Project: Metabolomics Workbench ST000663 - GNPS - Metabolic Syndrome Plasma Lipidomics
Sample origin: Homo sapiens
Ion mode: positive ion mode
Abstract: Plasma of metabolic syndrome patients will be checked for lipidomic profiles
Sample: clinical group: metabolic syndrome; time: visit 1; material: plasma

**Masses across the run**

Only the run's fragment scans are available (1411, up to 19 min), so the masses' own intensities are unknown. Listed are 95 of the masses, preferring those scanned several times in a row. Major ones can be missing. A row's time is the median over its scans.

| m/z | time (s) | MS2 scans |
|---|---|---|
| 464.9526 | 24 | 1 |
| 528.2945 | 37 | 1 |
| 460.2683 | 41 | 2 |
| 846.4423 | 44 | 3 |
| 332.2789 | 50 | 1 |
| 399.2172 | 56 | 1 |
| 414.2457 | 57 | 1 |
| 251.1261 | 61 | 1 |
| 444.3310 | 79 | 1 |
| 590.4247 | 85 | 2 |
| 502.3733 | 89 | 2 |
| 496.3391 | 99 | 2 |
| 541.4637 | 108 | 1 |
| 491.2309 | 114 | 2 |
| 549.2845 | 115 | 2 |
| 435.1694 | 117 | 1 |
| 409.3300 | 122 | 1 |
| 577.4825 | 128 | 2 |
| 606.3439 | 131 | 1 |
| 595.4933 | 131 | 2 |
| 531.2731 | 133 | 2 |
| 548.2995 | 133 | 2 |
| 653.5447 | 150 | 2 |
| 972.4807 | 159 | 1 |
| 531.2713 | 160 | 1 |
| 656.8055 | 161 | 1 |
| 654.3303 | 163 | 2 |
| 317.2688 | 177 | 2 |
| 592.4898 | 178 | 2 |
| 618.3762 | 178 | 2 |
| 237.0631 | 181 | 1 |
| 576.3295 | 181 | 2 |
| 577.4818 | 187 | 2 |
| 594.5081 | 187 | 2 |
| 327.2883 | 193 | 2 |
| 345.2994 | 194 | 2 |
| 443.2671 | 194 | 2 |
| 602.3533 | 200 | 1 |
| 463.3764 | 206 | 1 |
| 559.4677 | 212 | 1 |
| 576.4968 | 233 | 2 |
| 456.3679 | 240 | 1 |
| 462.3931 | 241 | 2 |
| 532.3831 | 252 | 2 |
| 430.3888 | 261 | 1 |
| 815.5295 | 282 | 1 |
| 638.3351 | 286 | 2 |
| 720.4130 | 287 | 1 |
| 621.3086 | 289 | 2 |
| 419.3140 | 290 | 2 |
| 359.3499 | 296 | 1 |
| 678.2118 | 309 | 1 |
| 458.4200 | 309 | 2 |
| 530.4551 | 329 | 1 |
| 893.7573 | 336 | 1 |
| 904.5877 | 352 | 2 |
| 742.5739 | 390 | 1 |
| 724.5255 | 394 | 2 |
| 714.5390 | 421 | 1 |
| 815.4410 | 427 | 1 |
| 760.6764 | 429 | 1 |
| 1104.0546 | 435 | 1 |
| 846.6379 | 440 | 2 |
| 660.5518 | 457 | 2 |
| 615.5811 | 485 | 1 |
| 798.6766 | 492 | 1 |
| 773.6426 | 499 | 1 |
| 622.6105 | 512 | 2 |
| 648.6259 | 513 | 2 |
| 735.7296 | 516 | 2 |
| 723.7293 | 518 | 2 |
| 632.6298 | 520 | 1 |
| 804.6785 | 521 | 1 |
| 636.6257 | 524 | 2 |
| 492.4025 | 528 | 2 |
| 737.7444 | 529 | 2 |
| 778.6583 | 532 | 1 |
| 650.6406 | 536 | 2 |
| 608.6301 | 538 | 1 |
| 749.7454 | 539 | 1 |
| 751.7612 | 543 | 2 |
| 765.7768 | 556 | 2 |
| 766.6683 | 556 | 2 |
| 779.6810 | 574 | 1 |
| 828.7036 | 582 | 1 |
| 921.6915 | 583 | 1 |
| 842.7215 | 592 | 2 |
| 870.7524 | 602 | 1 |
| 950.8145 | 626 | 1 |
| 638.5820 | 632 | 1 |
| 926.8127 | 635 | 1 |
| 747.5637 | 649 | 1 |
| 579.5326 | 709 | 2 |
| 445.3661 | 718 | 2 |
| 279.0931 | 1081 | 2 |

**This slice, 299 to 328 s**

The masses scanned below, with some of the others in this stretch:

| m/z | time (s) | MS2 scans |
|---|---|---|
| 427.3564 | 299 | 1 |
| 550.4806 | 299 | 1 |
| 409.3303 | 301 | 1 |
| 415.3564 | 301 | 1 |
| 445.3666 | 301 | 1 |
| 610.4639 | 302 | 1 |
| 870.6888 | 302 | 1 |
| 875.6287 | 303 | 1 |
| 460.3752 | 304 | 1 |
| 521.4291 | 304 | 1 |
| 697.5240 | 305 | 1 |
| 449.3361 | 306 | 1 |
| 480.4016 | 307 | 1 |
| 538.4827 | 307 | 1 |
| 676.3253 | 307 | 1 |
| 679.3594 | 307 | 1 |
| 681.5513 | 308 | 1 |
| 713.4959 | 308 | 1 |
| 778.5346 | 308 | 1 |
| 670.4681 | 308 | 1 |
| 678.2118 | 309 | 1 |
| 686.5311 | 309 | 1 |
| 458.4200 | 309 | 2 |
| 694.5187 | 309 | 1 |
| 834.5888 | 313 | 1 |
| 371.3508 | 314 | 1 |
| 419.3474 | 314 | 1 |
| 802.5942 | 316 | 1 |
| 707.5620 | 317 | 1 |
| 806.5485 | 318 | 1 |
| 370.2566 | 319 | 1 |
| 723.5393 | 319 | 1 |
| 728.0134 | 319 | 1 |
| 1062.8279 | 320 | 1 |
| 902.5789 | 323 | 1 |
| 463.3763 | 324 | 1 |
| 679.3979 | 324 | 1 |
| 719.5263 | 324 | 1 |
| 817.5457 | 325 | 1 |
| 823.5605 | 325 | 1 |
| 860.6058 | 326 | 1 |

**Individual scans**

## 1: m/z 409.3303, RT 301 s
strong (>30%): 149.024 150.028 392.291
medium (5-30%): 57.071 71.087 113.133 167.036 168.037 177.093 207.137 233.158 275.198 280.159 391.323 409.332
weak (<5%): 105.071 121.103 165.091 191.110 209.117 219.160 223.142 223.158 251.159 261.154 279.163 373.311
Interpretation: Mass differences fit H2O to 391.323. By mass alone: 113.133 C8H17+, 57.071 C4H9+.

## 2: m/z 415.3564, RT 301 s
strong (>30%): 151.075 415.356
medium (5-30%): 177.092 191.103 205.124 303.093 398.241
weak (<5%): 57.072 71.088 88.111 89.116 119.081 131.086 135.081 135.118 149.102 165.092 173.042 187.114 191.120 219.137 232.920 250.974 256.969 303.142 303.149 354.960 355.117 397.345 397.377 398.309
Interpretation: The ion is C28H47O2+. This scan alone may not settle the call.
Chance of each structure for C28H46O2 [M+H]+:
CC(C)=CCCC(C)CCCC(C)CCCC1(C)CCc2cc(O)c(C)c(C)c2O1: 15%
CC(=CCCC(C)CCCC1(C)CCc2c(C)c(O)cc(C)c2O1)CCCC(C)C: 7%
CC(=CCC1=CC(=O)C(C)=C(C)C1=O)CCCC(C)CCCC(C)CCCC(C)C: 6%
not listed: 72%
Annotated peaks:
m/z 135.081 C9H11O+
m/z 151.075 C9H11O2+
m/z 165.092 C10H13O2+
m/z 177.092 C11H13O2+
m/z 205.124 C13H17O2+
m/z 219.137 C14H19O2+
m/z 397.345 C28H45O+ (H2O lost)
m/z 415.356 precursor

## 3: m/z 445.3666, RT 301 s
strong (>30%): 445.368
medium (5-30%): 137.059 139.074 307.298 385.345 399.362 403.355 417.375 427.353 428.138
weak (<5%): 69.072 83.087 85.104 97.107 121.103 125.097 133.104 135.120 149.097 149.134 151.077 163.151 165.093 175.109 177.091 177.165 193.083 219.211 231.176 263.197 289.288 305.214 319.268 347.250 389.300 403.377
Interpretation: Best ion formula, uncertain: C29H49O3+.

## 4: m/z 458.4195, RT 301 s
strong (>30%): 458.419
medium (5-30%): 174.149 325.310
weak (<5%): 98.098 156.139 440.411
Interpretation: C27H56NO4+; most likely C27H55NO4 as [M+H]+. No structure assigned. Likely class: Fatty Acyls.
Chance of each structure for C27H55NO4 [M+H]+:
CCCCCCCCCCCCCCCCCC(=O)OC(C)CN(CC(C)O)CC(C)O (in silico): 10%
not listed: 90%
Annotated peaks:
m/z 156.139 C9H18NO+
m/z 174.149 C9H20NO2+
m/z 325.310 C21H41O2+
m/z 440.411 C27H54NO3+ (H2O lost)
m/z 458.419 precursor

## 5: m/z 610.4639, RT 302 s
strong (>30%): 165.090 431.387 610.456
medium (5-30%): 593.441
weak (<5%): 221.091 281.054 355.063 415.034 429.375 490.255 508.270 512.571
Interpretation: Ranked ion formulas (unconfirmed): C33H65NNaO7+, score 0.12. Mass differences fit NH3 to 593.441.

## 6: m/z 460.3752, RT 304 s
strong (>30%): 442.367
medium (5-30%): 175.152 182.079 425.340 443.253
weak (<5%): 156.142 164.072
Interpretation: Best ion formula, uncertain: C29H50NO3+.
Annotated peaks:
m/z 425.340 C29H45O2+ (H2O + NH3 lost)
m/z 442.367 C29H48NO2+ (H2O lost)

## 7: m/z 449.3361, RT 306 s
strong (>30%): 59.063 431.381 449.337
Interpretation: Best ion formula, uncertain: C26H45N2O4+. Another ion of the same compound would help confirm this. Some main peaks are unassigned, so the spectrum may be mixed.

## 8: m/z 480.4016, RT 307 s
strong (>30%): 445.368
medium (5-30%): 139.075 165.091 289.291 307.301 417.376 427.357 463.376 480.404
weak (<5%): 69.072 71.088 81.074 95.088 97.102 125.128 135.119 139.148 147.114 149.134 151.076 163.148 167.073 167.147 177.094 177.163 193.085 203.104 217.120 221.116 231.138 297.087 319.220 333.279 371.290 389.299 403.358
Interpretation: Elutes with scan 4, and together they fit one molecule, C27H55NO4, as [M+H]+ there and [M+Na]+ here. Going by this scan only: C29H54NO4+; most likely C29H50O4 as [M+NH4]+. No structure assigned.
Chance of each structure for C29H50O4 [M+NH4]+:
Alpha-Tocospiro A, CC(=O)C1(O)C(C)=C(C)C(=O)C12CCC(C)(CCCC(C)CCCC(C)CCCC(C)C)O2: 19%
CC1=C(C)C(=O)C2(CCC(C)(O)CCCC(C)CCCC(C)CCCC(C)C)OC2(C)C1=O: 12%
CC(=O)C12OC(C)(CCCC(C)CCCC(C)CCCC(C)C)CCC1(O)C(=O)C(C)=C2C: 7%
not listed: 62%
Annotated peaks:
m/z 139.075 C8H11O2+
m/z 165.091 C10H13O2+
m/z 231.138 C15H19O2+
m/z 289.291 C21H37+
m/z 307.301 C21H39O+
m/z 417.376 C28H49O2+ (CH5NO2 lost)
m/z 427.357 C29H47O2+ (2 H2O + NH3 lost)
m/z 445.368 C29H49O3+ (H2O + NH3 lost)
m/z 463.376 C29H51O4+ (NH3 lost)
m/z 480.404 precursor

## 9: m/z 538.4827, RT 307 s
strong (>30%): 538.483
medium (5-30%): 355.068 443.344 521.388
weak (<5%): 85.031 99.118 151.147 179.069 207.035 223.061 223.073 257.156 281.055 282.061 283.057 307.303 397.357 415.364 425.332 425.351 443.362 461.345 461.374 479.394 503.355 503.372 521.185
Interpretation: Likely siloxane background ion. This scan alone may not settle the call.

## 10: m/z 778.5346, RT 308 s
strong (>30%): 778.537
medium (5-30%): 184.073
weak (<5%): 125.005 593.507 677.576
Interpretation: C44H77NO8P+; most likely C44H76NO8P as [M+H]+. No structure assigned.
Annotated peaks:
m/z 184.073 C5H15NO4P+
m/z 593.507 C37H70O3P+
m/z 778.537 precursor

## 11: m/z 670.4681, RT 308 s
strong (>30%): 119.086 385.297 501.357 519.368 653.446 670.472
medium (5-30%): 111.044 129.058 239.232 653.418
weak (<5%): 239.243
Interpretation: Best ion formula, uncertain: C40H64NO7+.
Annotated peaks:
m/z 111.044 C6H7O2+
m/z 119.086 C9H11+
m/z 385.297 C22H41O5+
m/z 501.357 C31H49O5+
m/z 519.368 C31H51O6+
m/z 653.446 C40H61O7+ (NH3 lost)
m/z 670.472 precursor

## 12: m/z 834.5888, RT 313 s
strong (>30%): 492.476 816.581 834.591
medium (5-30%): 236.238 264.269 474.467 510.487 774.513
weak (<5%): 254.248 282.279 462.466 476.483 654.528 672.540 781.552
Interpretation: Tentatively the lipid Hex2Cer 32:1;O2 (C44H83NO13, [M+H]+).
Annotated peaks:
m/z 236.238 C16H30N+
m/z 264.269 C18H34N+
m/z 474.467 C32H60NO+
m/z 492.476 C32H62NO2+
m/z 510.487 C32H64NO3+
m/z 654.528 C38H72NO7+
m/z 774.513 C41H74O13+•
m/z 816.581 C44H82NO12+ (H2O lost)
m/z 834.591 precursor

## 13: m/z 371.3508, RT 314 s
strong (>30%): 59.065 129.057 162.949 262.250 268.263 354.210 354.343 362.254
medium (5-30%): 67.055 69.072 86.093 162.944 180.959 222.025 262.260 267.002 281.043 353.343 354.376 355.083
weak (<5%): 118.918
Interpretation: Mass differences fit H2O to 353.343. By mass alone: 67.055 C5H7+.

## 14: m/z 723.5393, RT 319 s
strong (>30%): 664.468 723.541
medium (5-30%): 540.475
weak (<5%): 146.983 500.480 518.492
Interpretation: Tentatively the lipid SM 34:2;O2 (C39H77N2O6P, [M+Na]+).
Annotated peaks:
m/z 664.468 C36H68NNaO6P+ (C3H9N lost)
m/z 723.541 precursor

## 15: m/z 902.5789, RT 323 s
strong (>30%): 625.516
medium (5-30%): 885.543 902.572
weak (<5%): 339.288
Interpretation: C47H85NO13P+; most likely C47H81O13P as [M+NH4]+. No structure assigned.

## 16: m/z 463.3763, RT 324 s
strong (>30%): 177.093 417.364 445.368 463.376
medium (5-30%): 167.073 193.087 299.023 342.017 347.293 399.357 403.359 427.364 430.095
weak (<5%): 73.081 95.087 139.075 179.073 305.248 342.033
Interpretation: Best ion formula, uncertain: C29H51O4+. This scan alone may not settle the call.
Chance of each structure for C29H50O4 [M+H]+:
Alpha-Tocospiro A, CC(=O)C1(O)C(C)=C(C)C(=O)C12CCC(C)(CCCC(C)CCCC(C)CCCC(C)C)O2: 7%
CC(=O)C12OC(C)(CCCC(C)CCCC(C)CCCC(C)C)CCC1(O)C(=O)C(C)=C2C: 4%
not listed: 89%
Annotated peaks:
m/z 193.087 C11H13O3+
m/z 305.248 C20H33O2+
m/z 347.293 C23H39O2+
m/z 403.359 C27H47O2+ (C2H4O2 lost)
m/z 445.368 C29H49O3+ (H2O lost)
m/z 463.376 precursor

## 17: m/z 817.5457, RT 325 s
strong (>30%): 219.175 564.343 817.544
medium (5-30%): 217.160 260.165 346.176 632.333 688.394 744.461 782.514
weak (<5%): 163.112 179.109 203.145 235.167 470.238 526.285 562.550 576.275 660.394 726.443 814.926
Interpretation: C48H73N4O7+; most likely C48H69N3O7 as [M+NH4]+. No structure assigned. Likely class: Benzene and substituted derivatives.
Chance of each structure for C48H69N3O7 [M+NH4]+:
CC(C)(C)c1cc(Cn2c(=O)n(Cc3cc(C(C)(C)C)c(O)c(C(C)(C)C)c3)c(=O)n(C(O)c3cc(C(C)(C)C)c(O)c(C(C)(C)C)c3)c2=O)cc(C(C)(C)C)c1O (in silico): 12%
CC(C)(C)c1cc(Cn2c(=O)n(Cc3cc(C(C)(C)C)c(O)c(C(C)(C)C)c3)c(=O)n(Cc3cc(C(C)(C)C)c(O)c(C(C)(C)CO)c3)c2=O)cc(C(C)(C)C)c1O (in silico): 4%
not listed: 84%
Annotated peaks:
m/z 217.160 C15H21O+
m/z 219.175 C15H23O+
m/z 260.165 C16H22NO2+
m/z 346.176 C18H24N3O4+
m/z 564.343 C33H46N3O5+
m/z 576.275 C32H38N3O7+
m/z 632.333 C36H46N3O7+
m/z 688.394 C40H54N3O7+
m/z 744.461 C44H62N3O7+ (C4H11N lost)
m/z 782.514 C48H68N3O6+ (H2O + NH3 lost)
m/z 817.544 precursor

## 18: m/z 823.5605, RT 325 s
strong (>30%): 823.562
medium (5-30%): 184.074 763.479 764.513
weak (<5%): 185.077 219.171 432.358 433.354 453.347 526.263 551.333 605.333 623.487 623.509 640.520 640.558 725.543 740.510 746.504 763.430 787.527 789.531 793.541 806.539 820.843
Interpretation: Best ion formula, uncertain: C46H81NO9P+. The selected precursor is its M+1 isotope peak.

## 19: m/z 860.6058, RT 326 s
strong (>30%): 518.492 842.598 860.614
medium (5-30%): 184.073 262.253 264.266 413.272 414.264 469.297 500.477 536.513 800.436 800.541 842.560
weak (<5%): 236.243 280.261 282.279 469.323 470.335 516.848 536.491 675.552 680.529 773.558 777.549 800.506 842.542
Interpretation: Tentatively the lipid Hex2Cer 34:2;O2 (C46H85NO13, [M+H]+).
Annotated peaks:
m/z 262.253 C18H32N+
m/z 414.264 C25H36NO4+
m/z 469.297 C29H41O5+
m/z 470.335 C22H48NO9+
m/z 518.492 C34H64NO2+
m/z 842.598 C46H84NO12+ (H2O lost)
m/z 860.614 precursor

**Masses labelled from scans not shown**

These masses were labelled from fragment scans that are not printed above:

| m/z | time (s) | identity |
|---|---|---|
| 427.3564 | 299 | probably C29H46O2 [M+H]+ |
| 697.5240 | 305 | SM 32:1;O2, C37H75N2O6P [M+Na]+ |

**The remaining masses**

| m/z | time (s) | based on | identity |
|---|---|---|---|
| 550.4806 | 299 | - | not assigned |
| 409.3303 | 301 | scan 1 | not assigned |
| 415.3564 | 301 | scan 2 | probably C28H47O2+ |
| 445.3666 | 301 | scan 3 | tentatively C29H49O3+ |
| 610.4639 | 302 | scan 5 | not assigned |
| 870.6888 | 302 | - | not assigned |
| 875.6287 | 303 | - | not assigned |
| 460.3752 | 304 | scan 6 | tentatively C29H50NO3+ |
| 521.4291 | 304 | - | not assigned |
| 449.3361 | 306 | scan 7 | tentatively C26H45N2O4+ (the spectrum may be mixed) |
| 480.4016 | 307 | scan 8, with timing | probably C29H50O4 [M+NH4]+, though it may just be [M+Na]+ of the molecule that gives 458.4200 (C27H55NO4) |
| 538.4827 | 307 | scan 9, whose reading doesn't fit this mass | not assigned |
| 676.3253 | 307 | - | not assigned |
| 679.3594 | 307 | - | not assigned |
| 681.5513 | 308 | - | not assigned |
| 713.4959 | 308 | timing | probably [M+K]+ of the molecule that gives 697.5240 (SM 32:1;O2) |
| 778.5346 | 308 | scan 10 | probably C44H76NO8P [M+H]+ |
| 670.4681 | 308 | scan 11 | tentatively C40H64NO7+ |
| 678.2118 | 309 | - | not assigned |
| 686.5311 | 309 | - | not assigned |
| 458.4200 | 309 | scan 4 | probably C27H55NO4 [M+H]+ |
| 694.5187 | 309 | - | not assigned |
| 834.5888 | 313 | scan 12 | tentatively Hex2Cer 32:1;O2, C44H83NO13 [M+H]+ |
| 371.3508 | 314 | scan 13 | not assigned |
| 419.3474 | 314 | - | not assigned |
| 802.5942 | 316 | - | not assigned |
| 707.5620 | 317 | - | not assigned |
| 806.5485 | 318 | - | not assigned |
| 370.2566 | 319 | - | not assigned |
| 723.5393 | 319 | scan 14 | tentatively SM 34:2;O2, C39H77N2O6P [M+Na]+ |
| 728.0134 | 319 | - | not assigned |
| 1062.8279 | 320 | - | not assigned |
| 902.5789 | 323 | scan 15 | probably C47H81O13P [M+NH4]+ |
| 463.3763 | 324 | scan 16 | tentatively C29H51O4+ |
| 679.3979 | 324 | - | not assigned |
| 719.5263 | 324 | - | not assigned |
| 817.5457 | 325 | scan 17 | probably C48H69N3O7 [M+NH4]+ |
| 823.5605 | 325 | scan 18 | perhaps an isotope peak of C46H81NO9P+ |
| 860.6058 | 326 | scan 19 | tentatively Hex2Cer 34:2;O2, C46H85NO13 [M+H]+ |

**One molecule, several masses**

- At 305 s, 2 masses probably come from one molecule, SM 32:1;O2 (C37H75N2O6P): 697.5240 [M+Na]+ and 713.4959 [M+K]+.